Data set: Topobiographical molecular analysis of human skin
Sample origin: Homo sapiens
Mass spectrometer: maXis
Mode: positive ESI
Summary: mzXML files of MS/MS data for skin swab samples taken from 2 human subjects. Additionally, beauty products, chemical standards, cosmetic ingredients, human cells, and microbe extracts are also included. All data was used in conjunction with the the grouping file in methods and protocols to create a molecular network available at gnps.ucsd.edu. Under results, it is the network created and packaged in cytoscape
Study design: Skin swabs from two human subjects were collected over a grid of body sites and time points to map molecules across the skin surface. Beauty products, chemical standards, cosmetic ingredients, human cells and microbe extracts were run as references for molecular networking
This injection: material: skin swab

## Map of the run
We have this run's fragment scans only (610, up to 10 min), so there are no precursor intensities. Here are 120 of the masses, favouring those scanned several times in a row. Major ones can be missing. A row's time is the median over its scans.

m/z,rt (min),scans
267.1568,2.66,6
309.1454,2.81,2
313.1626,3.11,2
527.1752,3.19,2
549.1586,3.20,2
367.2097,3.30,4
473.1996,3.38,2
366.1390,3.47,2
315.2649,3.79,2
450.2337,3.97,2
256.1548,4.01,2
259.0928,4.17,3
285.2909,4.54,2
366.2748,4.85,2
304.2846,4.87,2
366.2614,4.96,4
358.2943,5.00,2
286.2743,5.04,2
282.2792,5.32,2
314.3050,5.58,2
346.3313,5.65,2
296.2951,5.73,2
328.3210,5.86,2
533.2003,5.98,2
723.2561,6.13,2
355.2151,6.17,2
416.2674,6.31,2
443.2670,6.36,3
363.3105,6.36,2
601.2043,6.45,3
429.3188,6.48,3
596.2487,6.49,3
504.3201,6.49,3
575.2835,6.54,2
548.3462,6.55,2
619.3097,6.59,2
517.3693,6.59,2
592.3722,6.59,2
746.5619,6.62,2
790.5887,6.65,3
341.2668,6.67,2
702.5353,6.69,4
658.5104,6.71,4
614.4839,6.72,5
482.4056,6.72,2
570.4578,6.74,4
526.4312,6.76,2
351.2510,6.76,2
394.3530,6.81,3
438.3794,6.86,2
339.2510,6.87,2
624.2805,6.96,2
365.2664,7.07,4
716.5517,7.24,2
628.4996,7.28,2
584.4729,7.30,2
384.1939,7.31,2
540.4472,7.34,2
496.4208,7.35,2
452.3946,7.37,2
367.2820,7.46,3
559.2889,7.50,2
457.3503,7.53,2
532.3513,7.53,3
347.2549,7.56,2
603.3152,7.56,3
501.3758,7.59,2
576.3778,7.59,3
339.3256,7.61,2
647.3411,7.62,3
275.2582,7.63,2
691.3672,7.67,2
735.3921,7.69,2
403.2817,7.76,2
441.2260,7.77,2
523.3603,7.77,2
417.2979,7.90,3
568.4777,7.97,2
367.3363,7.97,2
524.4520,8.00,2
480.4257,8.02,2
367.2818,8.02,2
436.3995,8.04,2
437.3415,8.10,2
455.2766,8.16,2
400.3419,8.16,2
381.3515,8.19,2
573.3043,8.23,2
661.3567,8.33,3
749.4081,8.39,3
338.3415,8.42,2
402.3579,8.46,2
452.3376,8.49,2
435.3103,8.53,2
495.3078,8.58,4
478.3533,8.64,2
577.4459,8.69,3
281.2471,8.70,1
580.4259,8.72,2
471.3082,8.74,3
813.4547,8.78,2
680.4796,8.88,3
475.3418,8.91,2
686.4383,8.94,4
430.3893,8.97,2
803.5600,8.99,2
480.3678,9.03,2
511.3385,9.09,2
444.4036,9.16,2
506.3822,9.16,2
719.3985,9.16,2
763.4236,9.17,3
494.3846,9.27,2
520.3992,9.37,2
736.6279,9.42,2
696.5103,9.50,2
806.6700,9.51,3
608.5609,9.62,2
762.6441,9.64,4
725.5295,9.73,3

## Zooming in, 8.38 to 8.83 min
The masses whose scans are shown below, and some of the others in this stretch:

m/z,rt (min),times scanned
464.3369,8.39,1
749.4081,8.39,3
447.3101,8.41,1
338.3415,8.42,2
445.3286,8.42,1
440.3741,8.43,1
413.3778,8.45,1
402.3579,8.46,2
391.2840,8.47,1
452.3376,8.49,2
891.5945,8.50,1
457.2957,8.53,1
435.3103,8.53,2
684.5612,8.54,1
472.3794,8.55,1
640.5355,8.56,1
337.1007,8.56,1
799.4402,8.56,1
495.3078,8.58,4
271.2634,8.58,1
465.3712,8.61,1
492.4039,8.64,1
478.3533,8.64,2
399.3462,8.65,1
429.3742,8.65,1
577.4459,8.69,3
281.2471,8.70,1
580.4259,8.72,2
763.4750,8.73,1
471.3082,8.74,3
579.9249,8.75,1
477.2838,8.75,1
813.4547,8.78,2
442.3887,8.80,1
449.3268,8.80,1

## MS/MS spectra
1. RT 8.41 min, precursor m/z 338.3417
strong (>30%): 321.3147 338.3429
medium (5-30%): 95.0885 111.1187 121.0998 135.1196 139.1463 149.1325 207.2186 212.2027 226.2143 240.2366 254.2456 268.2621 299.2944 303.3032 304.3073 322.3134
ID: Ion formula C22H44NO+; adduct and structure open. Estimated probability 0.97.
Assigned peaks: m/z 121.0998 C9H13+; m/z 139.1463 C10H19+; m/z 149.1325 C11H17+; m/z 226.2143 C14H28NO+; m/z 254.2456 C16H32NO+ (C6H12 lost); m/z 268.2621 C17H34NO+ (C5H10 lost); m/z 303.3032 C22H39+ (H2O + NH3 lost); m/z 321.3147 C22H41O+ (NH3 lost); m/z 338.3429 C22H44NO+ (precursor)

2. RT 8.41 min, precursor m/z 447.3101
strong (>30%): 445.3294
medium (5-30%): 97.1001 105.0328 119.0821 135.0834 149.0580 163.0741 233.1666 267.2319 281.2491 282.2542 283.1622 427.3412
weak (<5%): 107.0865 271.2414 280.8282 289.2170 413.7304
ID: Ion formula probably C27H43O5+. A better scan would help confirm this.

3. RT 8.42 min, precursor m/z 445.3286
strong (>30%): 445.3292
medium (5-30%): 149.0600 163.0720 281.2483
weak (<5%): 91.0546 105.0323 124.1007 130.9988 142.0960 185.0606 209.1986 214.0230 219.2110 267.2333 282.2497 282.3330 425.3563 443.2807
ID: Ion formula probably C26H46NaO4+. This ion alone may not settle the call. Estimated probability 0.78.
Assigned peaks: m/z 91.0546 C7H7+; m/z 149.0600 C9H9O2+; m/z 163.0720 C8H12NaO2+; m/z 219.2110 C16H27+; m/z 267.2333 C17H31O2+; m/z 281.2483 C18H33O2+; m/z 445.3292 C26H46NaO4+ (precursor)

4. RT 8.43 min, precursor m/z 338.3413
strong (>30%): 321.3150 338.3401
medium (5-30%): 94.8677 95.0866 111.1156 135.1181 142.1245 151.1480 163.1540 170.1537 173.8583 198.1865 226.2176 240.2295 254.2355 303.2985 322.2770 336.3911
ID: Ion formula probably C22H44NO+.

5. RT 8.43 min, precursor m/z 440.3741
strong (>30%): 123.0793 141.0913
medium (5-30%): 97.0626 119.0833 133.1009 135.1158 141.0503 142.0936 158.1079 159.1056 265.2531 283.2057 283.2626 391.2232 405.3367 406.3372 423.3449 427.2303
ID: Ion formula probably C26H50NO4+. Estimated probability 0.79.
Assigned peaks: m/z 97.0626 C6H9O+; m/z 119.0833 C9H11+; m/z 123.0793 C8H11O+; m/z 133.1009 C10H13+; m/z 135.1158 C10H15+; m/z 141.0913 C8H13O2+; m/z 265.2531 C18H33O+; m/z 283.2626 C18H35O2+; m/z 405.3367 C26H45O3+ (H2O + NH3 lost); m/z 423.3449 C26H47O4+ (NH3 lost)

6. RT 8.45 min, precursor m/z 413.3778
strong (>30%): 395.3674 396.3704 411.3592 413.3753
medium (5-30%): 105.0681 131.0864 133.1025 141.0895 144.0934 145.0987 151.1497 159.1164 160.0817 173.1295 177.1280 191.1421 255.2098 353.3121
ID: Ion formula probably C29H49O+. Estimated probability 0.83.
Assigned peaks: m/z 105.0681 C8H9+; m/z 131.0864 C10H11+; m/z 145.0987 C11H13+; m/z 159.1164 C12H15+; m/z 173.1295 C13H17+; m/z 177.1280 C12H17O+; m/z 191.1421 C13H19O+; m/z 255.2098 C19H27+; m/z 395.3674 C29H47+ (H2O lost); m/z 413.3753 C29H49O+ (precursor)

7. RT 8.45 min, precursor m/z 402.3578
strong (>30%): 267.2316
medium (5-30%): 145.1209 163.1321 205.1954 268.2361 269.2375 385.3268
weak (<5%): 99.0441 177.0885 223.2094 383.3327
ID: C23H48NO4+; most likely C23H44O4 as [M+NH4]+. No structure assigned. Much of the strong signal is not assigned to this ion.

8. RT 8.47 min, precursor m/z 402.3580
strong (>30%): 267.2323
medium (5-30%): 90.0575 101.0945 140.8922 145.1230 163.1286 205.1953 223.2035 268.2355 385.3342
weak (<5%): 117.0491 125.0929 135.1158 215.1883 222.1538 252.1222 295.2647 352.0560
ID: C23H48NO4+; most likely C23H44O4 as [M+NH4]+. No structure assigned. Much of the strong signal is not assigned to this ion.

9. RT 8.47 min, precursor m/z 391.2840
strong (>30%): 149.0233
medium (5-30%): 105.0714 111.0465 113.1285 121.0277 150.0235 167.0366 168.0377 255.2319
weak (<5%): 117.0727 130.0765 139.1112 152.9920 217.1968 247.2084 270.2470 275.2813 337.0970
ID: C24H39O4+; most likely C24H38O4 as [M+H]+. No structure assigned. Estimated probability 0.90.
Structure candidates for C24H38O4 [M+H]+, most likely first: 2-hexadecoxycarbonylbenzoic acid, CCCCCCCCCCCCCCCCOC(=O)c1ccccc1C(=O)O (0.05); Dioctyl Phthalate, CCCCCCCCOC(=O)c1ccccc1C(=O)OCCCCCCCC (0.04); 1-O-octyl 2-O-(2-propylpentyl) benzene-1,2-dicarboxylate, CCCCCCCCOC(=O)c1ccccc1C(=O)OCC(CCC)CCC (0.04); not listed (0.87)
Assigned peaks: m/z 121.0277 C7H5O2+; m/z 139.1112 C9H15O+; m/z 149.0233 C8H5O3+; m/z 255.2319 C16H31O2+

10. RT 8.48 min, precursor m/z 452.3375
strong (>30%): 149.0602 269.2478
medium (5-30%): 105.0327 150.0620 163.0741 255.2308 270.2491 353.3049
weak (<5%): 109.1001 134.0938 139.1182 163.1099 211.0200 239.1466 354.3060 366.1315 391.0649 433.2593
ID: C26H46NO5+; most likely C26H42O5 as [M+NH4]+. No structure assigned. Estimated probability 0.80.
Structure candidates for C26H42O5 [M+NH4]+, most likely first: CCCCCCCCCCCCCCC(=O)OCCOCCOC(=O)c1ccccc1 (in silico) (0.08); CCCCCCCCCCCCCC(=O)OCC(C)OCCOC(=O)c1ccccc1 (in silico) (0.03); not listed (0.89)
Assigned peaks: m/z 105.0327 C7H5O+; m/z 109.1001 C8H13+; m/z 149.0602 C9H9O2+; m/z 163.0741 C10H11O2+; m/z 255.2308 C16H31O2+; m/z 269.2478 C17H33O2+; m/z 353.3049 C22H41O3+ (C4H5NO2 lost)

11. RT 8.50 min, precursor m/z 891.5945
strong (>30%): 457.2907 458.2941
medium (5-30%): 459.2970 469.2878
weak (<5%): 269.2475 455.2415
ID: Elutes with scan 10, and the two masses fit one molecule, C26H42O5, as [M+NH4]+ there and [2M+Na]+ here. The ion is then C52H84NaO10+.

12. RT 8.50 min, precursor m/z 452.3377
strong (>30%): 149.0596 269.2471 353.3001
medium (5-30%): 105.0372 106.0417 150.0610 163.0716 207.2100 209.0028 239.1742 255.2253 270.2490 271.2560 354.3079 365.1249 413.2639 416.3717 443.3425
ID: Ion formula probably C26H46NO5+. This ion alone may not settle the call. Estimated probability 0.74.
Assigned peaks: m/z 149.0596 C9H9O2+; m/z 207.2100 C15H27+; m/z 269.2471 C17H33O2+; m/z 353.3001 C22H41O3+ (C4H5NO2 lost)

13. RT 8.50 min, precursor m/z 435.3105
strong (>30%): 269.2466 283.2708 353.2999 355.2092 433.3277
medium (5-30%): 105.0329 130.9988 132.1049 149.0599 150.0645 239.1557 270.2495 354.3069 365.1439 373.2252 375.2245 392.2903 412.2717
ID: Comes out with scan 10, and together they fit one molecule, C26H42O5, as [M+NH4]+ there and [M+H]+ here. The ion is then C26H43O5+.

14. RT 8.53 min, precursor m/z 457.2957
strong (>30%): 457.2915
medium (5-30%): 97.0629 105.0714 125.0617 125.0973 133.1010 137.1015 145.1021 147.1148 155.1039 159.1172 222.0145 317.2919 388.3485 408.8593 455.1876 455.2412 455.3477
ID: Elutes with scan 10, and together they fit one molecule, C26H42O5, as [M+NH4]+ there and [M+Na]+ here. The ion is then C26H42NaO5+.

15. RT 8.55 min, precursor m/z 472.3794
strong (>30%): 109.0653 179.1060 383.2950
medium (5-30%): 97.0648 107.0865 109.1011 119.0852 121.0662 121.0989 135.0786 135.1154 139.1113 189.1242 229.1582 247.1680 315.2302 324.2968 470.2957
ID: Ion formula probably C30H50NO3+. Estimated probability 0.61.
Assigned peaks: m/z 97.0648 C6H9O+; m/z 107.0865 C8H11+; m/z 109.0653 C7H9O+; m/z 109.1011 C8H13+; m/z 119.0852 C9H11+; m/z 121.0989 C9H13+; m/z 135.0786 C9H11O+; m/z 135.1154 C10H15+; m/z 139.1113 C9H15O+; m/z 179.1060 C11H15O2+; m/z 189.1242 C13H17O+; m/z 229.1582 C16H21O+; m/z 247.1680 C16H23O2+; m/z 315.2302 C21H31O2+; m/z 383.2950 C26H39O2+ (C4H11NO lost)

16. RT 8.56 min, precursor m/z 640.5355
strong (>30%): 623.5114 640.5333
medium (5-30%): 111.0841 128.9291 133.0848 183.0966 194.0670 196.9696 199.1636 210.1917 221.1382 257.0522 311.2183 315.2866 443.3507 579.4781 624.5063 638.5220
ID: Ion formula probably C34H74NO9+. A better scan would help confirm this.

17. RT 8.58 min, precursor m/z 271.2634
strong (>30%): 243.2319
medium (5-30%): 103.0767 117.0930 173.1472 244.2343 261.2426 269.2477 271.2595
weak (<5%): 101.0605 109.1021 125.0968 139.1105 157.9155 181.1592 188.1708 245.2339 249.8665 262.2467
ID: C17H35O2+; most likely C17H34O2 as [M+H]+. No structure assigned. Estimated probability 0.93.
Assigned peaks: m/z 125.0968 C8H13O+; m/z 243.2319 C15H31O2+ (C2H4 lost); m/z 271.2595 C17H35O2+ (precursor)

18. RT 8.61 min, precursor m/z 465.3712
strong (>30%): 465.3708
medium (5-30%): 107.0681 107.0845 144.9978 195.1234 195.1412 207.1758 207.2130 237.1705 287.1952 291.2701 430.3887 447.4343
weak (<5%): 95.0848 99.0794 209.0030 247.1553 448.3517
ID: Ion formula probably C30H50NaO2+. This ion alone may not settle the call.

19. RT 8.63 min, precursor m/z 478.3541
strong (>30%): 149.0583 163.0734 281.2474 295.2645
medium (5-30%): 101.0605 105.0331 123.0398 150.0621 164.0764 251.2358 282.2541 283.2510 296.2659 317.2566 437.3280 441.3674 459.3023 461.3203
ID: Ion formula probably C28H48NO5+. Estimated probability 0.53.
Assigned peaks: m/z 101.0605 C5H9O2+; m/z 105.0331 C7H5O+; m/z 149.0583 C9H9O2+; m/z 163.0734 C10H11O2+; m/z 251.2358 C17H31O+; m/z 281.2474 C18H33O2+; m/z 295.2645 C19H35O2+; m/z 437.3280 C26H45O5+ (C2H3N lost); m/z 461.3203 C28H45O5+ (NH3 lost)

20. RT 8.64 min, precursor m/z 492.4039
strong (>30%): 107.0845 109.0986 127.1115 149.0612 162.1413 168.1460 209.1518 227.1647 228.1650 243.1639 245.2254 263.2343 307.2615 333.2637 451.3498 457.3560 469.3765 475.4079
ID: Ion formula probably C30H54NO4+. This ion alone may not settle the call. Much of the strong signal is not assigned to this ion.

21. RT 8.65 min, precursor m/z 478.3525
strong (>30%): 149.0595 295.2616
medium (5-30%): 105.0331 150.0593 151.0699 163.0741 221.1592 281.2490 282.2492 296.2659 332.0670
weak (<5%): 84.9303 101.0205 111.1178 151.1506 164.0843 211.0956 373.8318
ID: Ion formula probably C28H48NO5+. Estimated probability 0.53.
Assigned peaks: m/z 105.0331 C7H5O+; m/z 111.1178 C8H15+; m/z 149.0595 C9H9O2+; m/z 163.0741 C10H11O2+; m/z 211.0956 C11H15O4+; m/z 281.2490 C18H33O2+; m/z 295.2616 C19H35O2+

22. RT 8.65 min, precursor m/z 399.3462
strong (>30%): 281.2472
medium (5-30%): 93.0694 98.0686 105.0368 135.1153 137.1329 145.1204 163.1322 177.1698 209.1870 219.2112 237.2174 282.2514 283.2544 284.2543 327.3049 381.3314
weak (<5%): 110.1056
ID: C24H47O4+; most likely C24H46O4 as [M+H]+. No structure assigned. Estimated probability 0.91.
Structure candidates for C24H46O4 [M+H]+, most likely first: CCCCCCC=CCCCCCCCC(=O)OCCOCCOCCCC (in silico) (0.21); not listed (0.79)
Assigned peaks: m/z 93.0694 C7H9+; m/z 135.1153 C10H15+; m/z 137.1329 C10H17+; m/z 145.1204 C8H17O2+; m/z 163.1322 C8H19O3+; m/z 209.1870 C14H25O+; m/z 219.2112 C16H27+; m/z 237.2174 C16H29O+; m/z 281.2472 C18H33O2+; m/z 327.3049 C24H39+; m/z 381.3314 C24H45O3+ (H2O lost)

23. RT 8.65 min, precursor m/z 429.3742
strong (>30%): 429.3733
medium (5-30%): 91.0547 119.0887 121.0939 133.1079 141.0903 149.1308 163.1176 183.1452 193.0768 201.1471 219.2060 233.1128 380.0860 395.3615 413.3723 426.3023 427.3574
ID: Ion formula probably C29H49O2+. A better scan would help confirm this.

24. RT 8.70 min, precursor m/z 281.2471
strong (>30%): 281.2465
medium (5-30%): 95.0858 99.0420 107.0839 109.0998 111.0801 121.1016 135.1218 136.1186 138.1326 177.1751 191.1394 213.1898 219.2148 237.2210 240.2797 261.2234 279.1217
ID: Ion formula probably C18H33O2+.

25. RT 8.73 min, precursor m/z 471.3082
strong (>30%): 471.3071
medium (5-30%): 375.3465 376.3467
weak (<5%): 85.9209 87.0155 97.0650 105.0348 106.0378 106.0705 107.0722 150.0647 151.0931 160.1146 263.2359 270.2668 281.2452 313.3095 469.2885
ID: Ion formula C27H44NaO5+; adduct and structure open. This ion alone may not settle the call.

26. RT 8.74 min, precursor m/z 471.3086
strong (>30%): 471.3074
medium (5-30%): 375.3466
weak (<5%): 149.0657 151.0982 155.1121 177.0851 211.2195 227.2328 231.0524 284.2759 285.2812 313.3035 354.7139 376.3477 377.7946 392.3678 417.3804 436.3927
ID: Ion formula C27H44NaO5+; adduct and structure open. This ion alone may not settle the call.

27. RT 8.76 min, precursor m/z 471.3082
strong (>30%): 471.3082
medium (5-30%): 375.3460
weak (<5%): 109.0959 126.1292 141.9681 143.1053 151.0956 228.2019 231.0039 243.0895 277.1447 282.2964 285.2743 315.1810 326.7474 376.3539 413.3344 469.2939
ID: Ion formula C27H44NaO5+; adduct and structure open. This ion alone may not settle the call.

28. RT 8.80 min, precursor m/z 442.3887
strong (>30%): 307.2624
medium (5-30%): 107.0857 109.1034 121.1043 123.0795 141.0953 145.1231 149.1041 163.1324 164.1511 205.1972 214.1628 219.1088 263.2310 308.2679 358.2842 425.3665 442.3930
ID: Ion formula probably C26H52NO4+. A better scan would help confirm this. Much of the strong signal is not assigned to this ion.

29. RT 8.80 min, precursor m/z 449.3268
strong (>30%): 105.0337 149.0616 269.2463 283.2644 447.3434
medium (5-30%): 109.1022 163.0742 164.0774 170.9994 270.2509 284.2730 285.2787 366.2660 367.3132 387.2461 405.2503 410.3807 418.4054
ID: Ion formula C27H45O5+; adduct and structure open. A better scan would help confirm this. Estimated probability 0.92.
Assigned peaks: m/z 105.0337 C7H5O+; m/z 109.1022 C8H13+; m/z 163.0742 C10H11O2+; m/z 269.2463 C17H33O2+; m/z 283.2644 C18H35O2+; m/z 285.2787 C18H37O2+

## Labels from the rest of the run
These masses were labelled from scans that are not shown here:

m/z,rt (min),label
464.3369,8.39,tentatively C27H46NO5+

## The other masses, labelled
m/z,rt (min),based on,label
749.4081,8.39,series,"probably a PEG-type polymer or detergent, one of a series with steps of C2H4O"
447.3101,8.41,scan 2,tentatively C27H43O5+
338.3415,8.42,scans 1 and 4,C22H44NO+
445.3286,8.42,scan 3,tentatively C26H46NaO4+
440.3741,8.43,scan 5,tentatively C26H50NO4+
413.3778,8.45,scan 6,tentatively C29H49O+
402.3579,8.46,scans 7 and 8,probably C23H44O4 [M+NH4]+ (the spectrum may be mixed)
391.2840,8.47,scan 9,probably C24H38O4 [M+H]+
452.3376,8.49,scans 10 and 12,probably C26H42O5 [M+NH4]+
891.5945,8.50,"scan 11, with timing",probably [2M+Na]+ of the molecule that gives 452.3376 (C26H42O5)
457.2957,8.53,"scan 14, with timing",probably [M+Na]+ of the molecule that gives 452.3376 (C26H42O5)
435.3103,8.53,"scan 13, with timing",probably [M+H]+ of the molecule that gives 452.3376 (C26H42O5)
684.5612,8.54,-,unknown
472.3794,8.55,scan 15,tentatively C30H50NO3+
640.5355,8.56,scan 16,tentatively C34H74NO9+
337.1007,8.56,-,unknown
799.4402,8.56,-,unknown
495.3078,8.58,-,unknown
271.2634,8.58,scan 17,probably C17H34O2 [M+H]+
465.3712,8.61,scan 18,tentatively C30H50NaO2+
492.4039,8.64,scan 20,tentatively C30H54NO4+ (the spectrum may be mixed)
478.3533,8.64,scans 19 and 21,tentatively C28H48NO5+
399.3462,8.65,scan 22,probably C24H46O4 [M+H]+
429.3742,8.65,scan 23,tentatively C29H49O2+
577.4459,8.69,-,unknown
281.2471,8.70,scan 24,tentatively C18H33O2+
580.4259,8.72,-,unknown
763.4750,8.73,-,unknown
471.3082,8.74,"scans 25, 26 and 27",probably C27H44NaO5+
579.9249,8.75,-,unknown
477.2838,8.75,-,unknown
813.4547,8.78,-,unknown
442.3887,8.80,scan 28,tentatively C26H52NO4+ (the spectrum may be mixed)
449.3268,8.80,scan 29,probably C27H45O5+

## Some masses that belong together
- At 8.49 min, 4 masses probably come from one molecule, C26H42O5: 452.3376 [M+NH4]+, 435.3103 [M+H]+, 457.2957 [M+Na]+ and 891.5945 [2M+Na]+.